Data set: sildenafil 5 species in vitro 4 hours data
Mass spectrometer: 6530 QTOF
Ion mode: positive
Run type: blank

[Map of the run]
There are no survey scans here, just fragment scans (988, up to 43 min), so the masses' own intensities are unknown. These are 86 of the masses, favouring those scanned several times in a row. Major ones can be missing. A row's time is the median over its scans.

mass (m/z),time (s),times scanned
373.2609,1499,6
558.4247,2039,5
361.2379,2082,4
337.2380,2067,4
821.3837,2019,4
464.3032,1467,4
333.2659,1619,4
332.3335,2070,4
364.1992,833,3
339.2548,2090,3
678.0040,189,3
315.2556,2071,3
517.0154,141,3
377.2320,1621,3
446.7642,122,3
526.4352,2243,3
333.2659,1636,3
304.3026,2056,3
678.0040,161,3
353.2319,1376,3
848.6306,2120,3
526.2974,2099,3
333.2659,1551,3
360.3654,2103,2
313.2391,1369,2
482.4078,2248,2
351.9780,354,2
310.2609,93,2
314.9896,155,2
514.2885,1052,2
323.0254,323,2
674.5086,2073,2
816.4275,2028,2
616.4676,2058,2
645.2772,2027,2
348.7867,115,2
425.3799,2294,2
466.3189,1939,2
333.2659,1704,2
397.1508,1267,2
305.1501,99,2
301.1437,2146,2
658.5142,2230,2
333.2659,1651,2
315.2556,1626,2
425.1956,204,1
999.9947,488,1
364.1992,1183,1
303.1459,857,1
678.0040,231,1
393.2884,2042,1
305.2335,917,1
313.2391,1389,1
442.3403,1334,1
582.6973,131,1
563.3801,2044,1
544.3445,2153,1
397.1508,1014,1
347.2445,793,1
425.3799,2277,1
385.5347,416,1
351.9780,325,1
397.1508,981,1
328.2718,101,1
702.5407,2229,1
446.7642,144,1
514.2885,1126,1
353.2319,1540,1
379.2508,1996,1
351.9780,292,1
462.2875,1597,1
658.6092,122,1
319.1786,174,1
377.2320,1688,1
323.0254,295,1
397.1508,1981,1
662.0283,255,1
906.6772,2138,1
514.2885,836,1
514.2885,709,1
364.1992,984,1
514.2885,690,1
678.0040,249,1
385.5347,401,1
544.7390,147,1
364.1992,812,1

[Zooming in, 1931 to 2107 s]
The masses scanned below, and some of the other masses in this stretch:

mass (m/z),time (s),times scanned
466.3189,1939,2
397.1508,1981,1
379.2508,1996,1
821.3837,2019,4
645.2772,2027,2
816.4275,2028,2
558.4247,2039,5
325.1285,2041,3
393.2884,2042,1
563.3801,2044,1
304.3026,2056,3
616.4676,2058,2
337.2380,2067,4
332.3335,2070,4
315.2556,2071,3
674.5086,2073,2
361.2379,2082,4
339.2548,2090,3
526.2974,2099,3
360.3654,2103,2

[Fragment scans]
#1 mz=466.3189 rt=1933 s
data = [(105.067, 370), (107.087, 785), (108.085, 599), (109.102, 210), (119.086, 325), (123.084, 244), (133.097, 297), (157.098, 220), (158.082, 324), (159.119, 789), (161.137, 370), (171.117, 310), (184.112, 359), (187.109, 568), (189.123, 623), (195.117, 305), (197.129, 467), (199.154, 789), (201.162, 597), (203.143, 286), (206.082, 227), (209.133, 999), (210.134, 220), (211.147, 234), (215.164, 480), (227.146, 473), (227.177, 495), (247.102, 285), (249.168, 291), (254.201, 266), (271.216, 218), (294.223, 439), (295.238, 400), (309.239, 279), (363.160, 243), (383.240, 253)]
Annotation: [M+H]+ of C26H43NO6; a weak lead is glycocholic acid, CC(CCC(=O)NCC(=O)O)C1CCC2C3C(O)CC4CC(O)CCC4(C)C3CC(O)C12C or something close to it.

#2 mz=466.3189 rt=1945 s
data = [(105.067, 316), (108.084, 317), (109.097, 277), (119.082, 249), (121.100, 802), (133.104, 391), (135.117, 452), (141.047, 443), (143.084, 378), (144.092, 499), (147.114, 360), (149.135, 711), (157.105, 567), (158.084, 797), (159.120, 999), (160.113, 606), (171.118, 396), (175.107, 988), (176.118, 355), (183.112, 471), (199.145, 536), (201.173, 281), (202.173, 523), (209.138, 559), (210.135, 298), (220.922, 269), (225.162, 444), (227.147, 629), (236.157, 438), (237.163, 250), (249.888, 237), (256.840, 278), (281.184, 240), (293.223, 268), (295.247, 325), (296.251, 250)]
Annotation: Composition C26H44NO6+; not identified further. A better scan would help confirm this. Some main peaks are unassigned, so the spectrum may be mixed.

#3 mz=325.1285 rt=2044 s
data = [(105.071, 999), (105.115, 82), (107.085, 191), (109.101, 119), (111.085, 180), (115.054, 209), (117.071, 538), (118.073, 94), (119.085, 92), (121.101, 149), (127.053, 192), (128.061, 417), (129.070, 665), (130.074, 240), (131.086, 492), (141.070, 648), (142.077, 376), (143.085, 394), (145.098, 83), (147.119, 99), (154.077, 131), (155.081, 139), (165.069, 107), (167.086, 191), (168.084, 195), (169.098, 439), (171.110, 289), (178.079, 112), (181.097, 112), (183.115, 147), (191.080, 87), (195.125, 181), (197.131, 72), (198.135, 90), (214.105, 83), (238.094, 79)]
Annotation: Ion formula probably C16H21O7+. Estimated probability 0.63.
Peak assignments:
105.071 = C8H9+
107.085 = C8H11+
109.101 = C8H13+
115.054 = C9H7+
117.071 = C9H9+
121.101 = C9H13+
129.070 = C10H9+ (loss of C6H12O7)
131.086 = C10H11+ (loss of C6H10O7)
141.070 = C11H9+ (loss of C5H12O7)
142.077 = C11H10+•
143.085 = C11H11+ (loss of C5H10O7)
167.086 = C13H11+
178.079 = C14H10+•

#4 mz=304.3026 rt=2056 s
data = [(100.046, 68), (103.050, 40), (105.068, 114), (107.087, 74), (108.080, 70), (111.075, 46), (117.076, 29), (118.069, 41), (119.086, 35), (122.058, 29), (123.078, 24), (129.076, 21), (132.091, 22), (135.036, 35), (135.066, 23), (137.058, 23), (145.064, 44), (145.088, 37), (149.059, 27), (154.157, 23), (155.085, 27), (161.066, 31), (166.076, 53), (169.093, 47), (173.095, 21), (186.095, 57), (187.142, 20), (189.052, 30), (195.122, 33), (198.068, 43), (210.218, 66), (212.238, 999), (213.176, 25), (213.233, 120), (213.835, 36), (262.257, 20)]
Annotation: [M]+ of C21H38N; a weak lead is Benzododecinium, CCCCCCCCCCCC[N+](C)(C)Cc1ccccc1 or something close to it. Estimated probability 0.62.
Peak assignments:
107.087 = C8H11+ (loss of C13H27N)
108.080 = C7H10N+ (loss of C14H28)
212.238 = C14H30N+ (loss of C7H8)

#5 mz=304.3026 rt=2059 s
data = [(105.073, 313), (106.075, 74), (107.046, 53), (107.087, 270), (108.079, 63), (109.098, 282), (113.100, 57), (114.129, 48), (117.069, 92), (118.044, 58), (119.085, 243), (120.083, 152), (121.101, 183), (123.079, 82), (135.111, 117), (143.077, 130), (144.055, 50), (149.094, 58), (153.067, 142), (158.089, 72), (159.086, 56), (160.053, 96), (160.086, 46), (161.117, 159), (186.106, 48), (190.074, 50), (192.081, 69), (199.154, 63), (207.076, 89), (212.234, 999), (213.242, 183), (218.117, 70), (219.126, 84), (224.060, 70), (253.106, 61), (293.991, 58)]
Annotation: Ion formula probably C21H38N+. A better scan would help confirm this. Some main peaks are unassigned, so the spectrum may be mixed.

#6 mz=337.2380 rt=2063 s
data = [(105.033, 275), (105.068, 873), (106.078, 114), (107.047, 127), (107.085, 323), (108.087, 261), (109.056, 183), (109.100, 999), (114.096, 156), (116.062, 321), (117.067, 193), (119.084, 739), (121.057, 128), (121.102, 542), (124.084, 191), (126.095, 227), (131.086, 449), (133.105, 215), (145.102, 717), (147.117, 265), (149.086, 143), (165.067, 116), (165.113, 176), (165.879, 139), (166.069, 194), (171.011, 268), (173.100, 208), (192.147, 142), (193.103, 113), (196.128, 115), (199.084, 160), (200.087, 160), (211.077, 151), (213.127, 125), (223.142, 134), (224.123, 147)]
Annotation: Composition C20H33O4+; not identified further. Some main peaks are unassigned, so the spectrum may be mixed.

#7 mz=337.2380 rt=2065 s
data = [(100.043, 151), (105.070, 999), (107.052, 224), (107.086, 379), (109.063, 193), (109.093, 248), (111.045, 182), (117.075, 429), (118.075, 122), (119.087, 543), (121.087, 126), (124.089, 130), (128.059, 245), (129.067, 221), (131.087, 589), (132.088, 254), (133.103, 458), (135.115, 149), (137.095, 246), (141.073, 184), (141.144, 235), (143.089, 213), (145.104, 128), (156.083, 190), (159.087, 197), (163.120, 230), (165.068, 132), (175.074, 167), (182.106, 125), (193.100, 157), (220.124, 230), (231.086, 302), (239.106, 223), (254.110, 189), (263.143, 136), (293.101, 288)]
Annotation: Ion formula probably C20H33O4+. Some main peaks are unassigned, so the spectrum may be mixed.

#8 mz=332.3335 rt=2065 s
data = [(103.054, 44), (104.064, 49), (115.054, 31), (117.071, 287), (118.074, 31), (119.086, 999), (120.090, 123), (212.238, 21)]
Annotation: [M]+ of C23H42N; a weak lead is dodecyl-[(4-ethylphenyl)methyl]-dimethylazanium, CCCCCCCCCCCC[N+](C)(C)Cc1ccc(CC)cc1 or something close to it. Estimated probability 0.58.
Peak assignments:
103.054 = C8H7+
117.071 = C9H9+
119.086 = C9H11+

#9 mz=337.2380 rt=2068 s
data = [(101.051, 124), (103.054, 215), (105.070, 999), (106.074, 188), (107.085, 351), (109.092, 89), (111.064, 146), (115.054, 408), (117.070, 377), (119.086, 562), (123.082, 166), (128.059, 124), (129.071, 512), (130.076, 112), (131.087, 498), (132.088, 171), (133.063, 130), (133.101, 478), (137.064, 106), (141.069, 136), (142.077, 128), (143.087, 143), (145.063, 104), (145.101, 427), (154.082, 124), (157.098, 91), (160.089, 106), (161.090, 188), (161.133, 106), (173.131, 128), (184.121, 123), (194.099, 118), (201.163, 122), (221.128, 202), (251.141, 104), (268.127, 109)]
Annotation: Composition C20H33O4+; not identified further. Estimated probability 0.99.
Peak assignments:
103.054 = C8H7+
105.070 = C8H9+
107.085 = C8H11+
115.054 = C9H7+
117.070 = C9H9+
119.086 = C9H11+
123.082 = C8H11O+
129.071 = C10H9+
131.087 = C10H11+
133.101 = C10H13+
143.087 = C11H11+
145.101 = C11H13+ (loss of C9H20O4)
160.089 = C11H12O+•
161.133 = C12H17+ (loss of C8H16O4)

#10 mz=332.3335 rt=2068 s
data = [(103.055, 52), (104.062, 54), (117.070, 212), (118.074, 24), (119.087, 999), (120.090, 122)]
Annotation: [M]+ of C23H42N; a weak lead is dodecyl-[(4-ethylphenyl)methyl]-dimethylazanium, CCCCCCCCCCCC[N+](C)(C)Cc1ccc(CC)cc1 or something close to it. Estimated probability 0.58.
Peak assignments:
103.055 = C8H7+
117.070 = C9H9+
119.087 = C9H11+

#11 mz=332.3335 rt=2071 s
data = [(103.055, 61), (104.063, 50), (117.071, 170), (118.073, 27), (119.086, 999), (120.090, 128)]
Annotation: [M]+ of C23H42N; a weak lead is dodecyl-[(4-ethylphenyl)methyl]-dimethylazanium, CCCCCCCCCCCC[N+](C)(C)Cc1ccc(CC)cc1 or something close to it. Estimated probability 0.58.
Peak assignments:
103.055 = C8H7+
117.071 = C9H9+
119.086 = C9H11+

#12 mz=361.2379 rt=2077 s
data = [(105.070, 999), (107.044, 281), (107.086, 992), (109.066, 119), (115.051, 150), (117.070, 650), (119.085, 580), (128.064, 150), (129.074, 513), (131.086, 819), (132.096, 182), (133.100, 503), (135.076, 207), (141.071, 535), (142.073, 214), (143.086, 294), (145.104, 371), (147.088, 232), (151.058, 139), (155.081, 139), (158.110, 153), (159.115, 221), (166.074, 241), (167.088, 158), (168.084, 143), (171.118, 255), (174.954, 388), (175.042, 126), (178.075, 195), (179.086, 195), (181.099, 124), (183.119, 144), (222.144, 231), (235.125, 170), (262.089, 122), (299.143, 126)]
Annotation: C22H33O4+; most likely C22H32O4 as [M+H]+. No structure assigned.

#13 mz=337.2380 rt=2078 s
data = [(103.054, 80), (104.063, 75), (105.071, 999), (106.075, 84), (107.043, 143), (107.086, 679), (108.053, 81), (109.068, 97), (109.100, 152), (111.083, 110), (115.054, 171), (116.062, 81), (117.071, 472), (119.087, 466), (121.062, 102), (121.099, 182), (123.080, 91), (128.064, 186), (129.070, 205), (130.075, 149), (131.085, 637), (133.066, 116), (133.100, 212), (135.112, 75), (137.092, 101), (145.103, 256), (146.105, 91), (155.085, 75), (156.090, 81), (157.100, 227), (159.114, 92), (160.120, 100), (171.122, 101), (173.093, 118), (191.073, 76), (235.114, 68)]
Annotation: Composition C20H33O4+; not identified further. Estimated probability 0.99.
Peak assignments:
105.071 = C8H9+
107.086 = C8H11+
115.054 = C9H7+
117.071 = C9H9+
119.087 = C9H11+
129.070 = C10H9+
131.085 = C10H11+
133.066 = C9H9O+

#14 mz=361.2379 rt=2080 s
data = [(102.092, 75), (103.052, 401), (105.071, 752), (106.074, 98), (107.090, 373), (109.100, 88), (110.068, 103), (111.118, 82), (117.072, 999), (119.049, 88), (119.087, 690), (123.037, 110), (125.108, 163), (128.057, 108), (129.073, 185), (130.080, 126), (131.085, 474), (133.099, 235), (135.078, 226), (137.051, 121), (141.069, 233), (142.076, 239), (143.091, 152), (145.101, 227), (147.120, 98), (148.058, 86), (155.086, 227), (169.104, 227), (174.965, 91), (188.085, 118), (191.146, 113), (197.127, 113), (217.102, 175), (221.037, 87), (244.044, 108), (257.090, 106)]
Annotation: Ion formula probably C20H34NaO4+. This ion alone may not settle the call.

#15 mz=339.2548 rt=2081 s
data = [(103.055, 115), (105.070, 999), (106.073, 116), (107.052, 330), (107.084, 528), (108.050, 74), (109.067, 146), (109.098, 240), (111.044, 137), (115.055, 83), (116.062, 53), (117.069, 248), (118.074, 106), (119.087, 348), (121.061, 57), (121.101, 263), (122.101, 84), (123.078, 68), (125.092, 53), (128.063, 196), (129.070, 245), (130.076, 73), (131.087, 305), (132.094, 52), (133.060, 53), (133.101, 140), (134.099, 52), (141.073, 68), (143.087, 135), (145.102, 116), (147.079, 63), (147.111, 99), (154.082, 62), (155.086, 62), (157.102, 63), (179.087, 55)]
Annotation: C20H35O4+; most likely C20H34O4 as [M+H]+. No structure assigned. Estimated probability 0.83.
Peak assignments:
103.055 = C8H7+
105.070 = C8H9+
111.044 = C6H7O2+
115.055 = C9H7+
119.087 = C9H11+
121.101 = C9H13+
128.063 = C10H8+•
129.070 = C10H9+
131.087 = C10H11+
133.101 = C10H13+
143.087 = C11H11+
145.102 = C11H13+
155.086 = C12H11+
157.102 = C12H13+

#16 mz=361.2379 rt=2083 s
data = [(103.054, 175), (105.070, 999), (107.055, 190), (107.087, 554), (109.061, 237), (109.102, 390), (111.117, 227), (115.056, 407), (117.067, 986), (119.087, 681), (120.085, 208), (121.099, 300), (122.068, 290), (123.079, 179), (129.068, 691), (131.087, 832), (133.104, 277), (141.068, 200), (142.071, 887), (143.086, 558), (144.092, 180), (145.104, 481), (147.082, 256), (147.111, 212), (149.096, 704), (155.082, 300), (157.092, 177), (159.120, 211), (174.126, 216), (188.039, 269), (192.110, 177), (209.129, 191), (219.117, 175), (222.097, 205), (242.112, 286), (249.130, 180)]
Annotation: Ion formula probably C22H33O4+. Some main peaks are unassigned, so the spectrum may be mixed.

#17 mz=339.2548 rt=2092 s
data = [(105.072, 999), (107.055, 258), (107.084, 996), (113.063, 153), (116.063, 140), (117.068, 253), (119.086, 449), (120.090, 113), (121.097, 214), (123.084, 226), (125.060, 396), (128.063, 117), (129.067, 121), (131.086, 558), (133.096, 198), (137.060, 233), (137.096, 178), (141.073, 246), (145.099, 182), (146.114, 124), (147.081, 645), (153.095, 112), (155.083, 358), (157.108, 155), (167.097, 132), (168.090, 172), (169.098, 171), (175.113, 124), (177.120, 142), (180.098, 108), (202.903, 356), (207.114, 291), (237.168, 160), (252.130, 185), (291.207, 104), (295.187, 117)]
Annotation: Ion formula probably C20H35O4+. Some main peaks are unassigned, so the spectrum may be mixed.

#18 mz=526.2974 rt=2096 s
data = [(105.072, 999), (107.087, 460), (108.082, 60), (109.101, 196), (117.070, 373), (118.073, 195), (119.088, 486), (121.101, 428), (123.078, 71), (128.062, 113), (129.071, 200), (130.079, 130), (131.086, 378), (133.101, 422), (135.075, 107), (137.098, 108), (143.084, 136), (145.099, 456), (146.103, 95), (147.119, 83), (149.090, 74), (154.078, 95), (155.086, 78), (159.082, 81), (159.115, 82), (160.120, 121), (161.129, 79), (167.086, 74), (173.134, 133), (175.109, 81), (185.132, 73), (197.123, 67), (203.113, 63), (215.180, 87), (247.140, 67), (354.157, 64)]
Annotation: Composition C27H45NO7P+; not identified further. Estimated probability 0.97. Likely class: Glycerophospholipids.
Peak assignments:
108.082 = C7H10N+
109.101 = C8H13+
117.070 = C9H9+
121.101 = C9H13+
131.086 = C10H11+
133.101 = C10H13+
137.098 = C9H13O+
155.086 = C12H11+
159.082 = C11H11O+
167.086 = C13H11+
215.180 = C16H23+

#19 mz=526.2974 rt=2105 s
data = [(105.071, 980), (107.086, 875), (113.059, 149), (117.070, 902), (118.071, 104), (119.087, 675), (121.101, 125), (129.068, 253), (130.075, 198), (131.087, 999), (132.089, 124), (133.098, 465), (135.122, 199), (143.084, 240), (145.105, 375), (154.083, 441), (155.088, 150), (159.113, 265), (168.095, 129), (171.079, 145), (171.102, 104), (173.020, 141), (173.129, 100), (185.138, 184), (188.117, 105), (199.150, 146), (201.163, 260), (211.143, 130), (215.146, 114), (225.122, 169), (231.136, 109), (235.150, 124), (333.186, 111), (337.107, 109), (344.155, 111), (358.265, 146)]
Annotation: C27H45NO7P+; most likely C27H44NO7P as [M+H]+. No structure assigned. A better scan would help confirm this. Estimated probability 0.82.
Peak assignments:
105.071 = C8H9+
107.086 = C8H11+
117.070 = C9H9+
121.101 = C9H13+
131.087 = C10H11+
171.079 = C5H16O4P+
171.102 = C9H15O3+
235.150 = C18H19+

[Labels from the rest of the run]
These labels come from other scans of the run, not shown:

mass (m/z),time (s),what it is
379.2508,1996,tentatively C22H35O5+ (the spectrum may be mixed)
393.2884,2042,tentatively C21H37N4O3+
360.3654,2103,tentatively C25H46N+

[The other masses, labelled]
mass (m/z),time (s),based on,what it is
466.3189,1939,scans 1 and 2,"tentatively glycocholic acid or an isomer, C26H43NO6 [M+H]+"
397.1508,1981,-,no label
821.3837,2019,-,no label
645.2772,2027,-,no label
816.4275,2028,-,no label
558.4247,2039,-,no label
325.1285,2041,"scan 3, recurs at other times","tentatively C16H21O7+ (perhaps background, or a peak's tail)"
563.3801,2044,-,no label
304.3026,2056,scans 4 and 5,"tentatively Benzododecinium or an isomer, C21H38N [M]+, usually a lab contaminant"
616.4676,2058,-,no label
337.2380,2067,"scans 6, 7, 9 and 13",probably C20H33O4+ (the spectrum may be mixed)
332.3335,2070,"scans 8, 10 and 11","tentatively dodecyl-[(4-ethylphenyl)methyl]-dimethylazanium or an isomer, C23H42N [M]+, usually a lab contaminant"
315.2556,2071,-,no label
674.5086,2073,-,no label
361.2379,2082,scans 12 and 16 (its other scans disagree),probably C22H32O4 [M+H]+
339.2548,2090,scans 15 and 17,probably C20H34O4 [M+H]+
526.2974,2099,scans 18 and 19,probably C27H44NO7P [M+H]+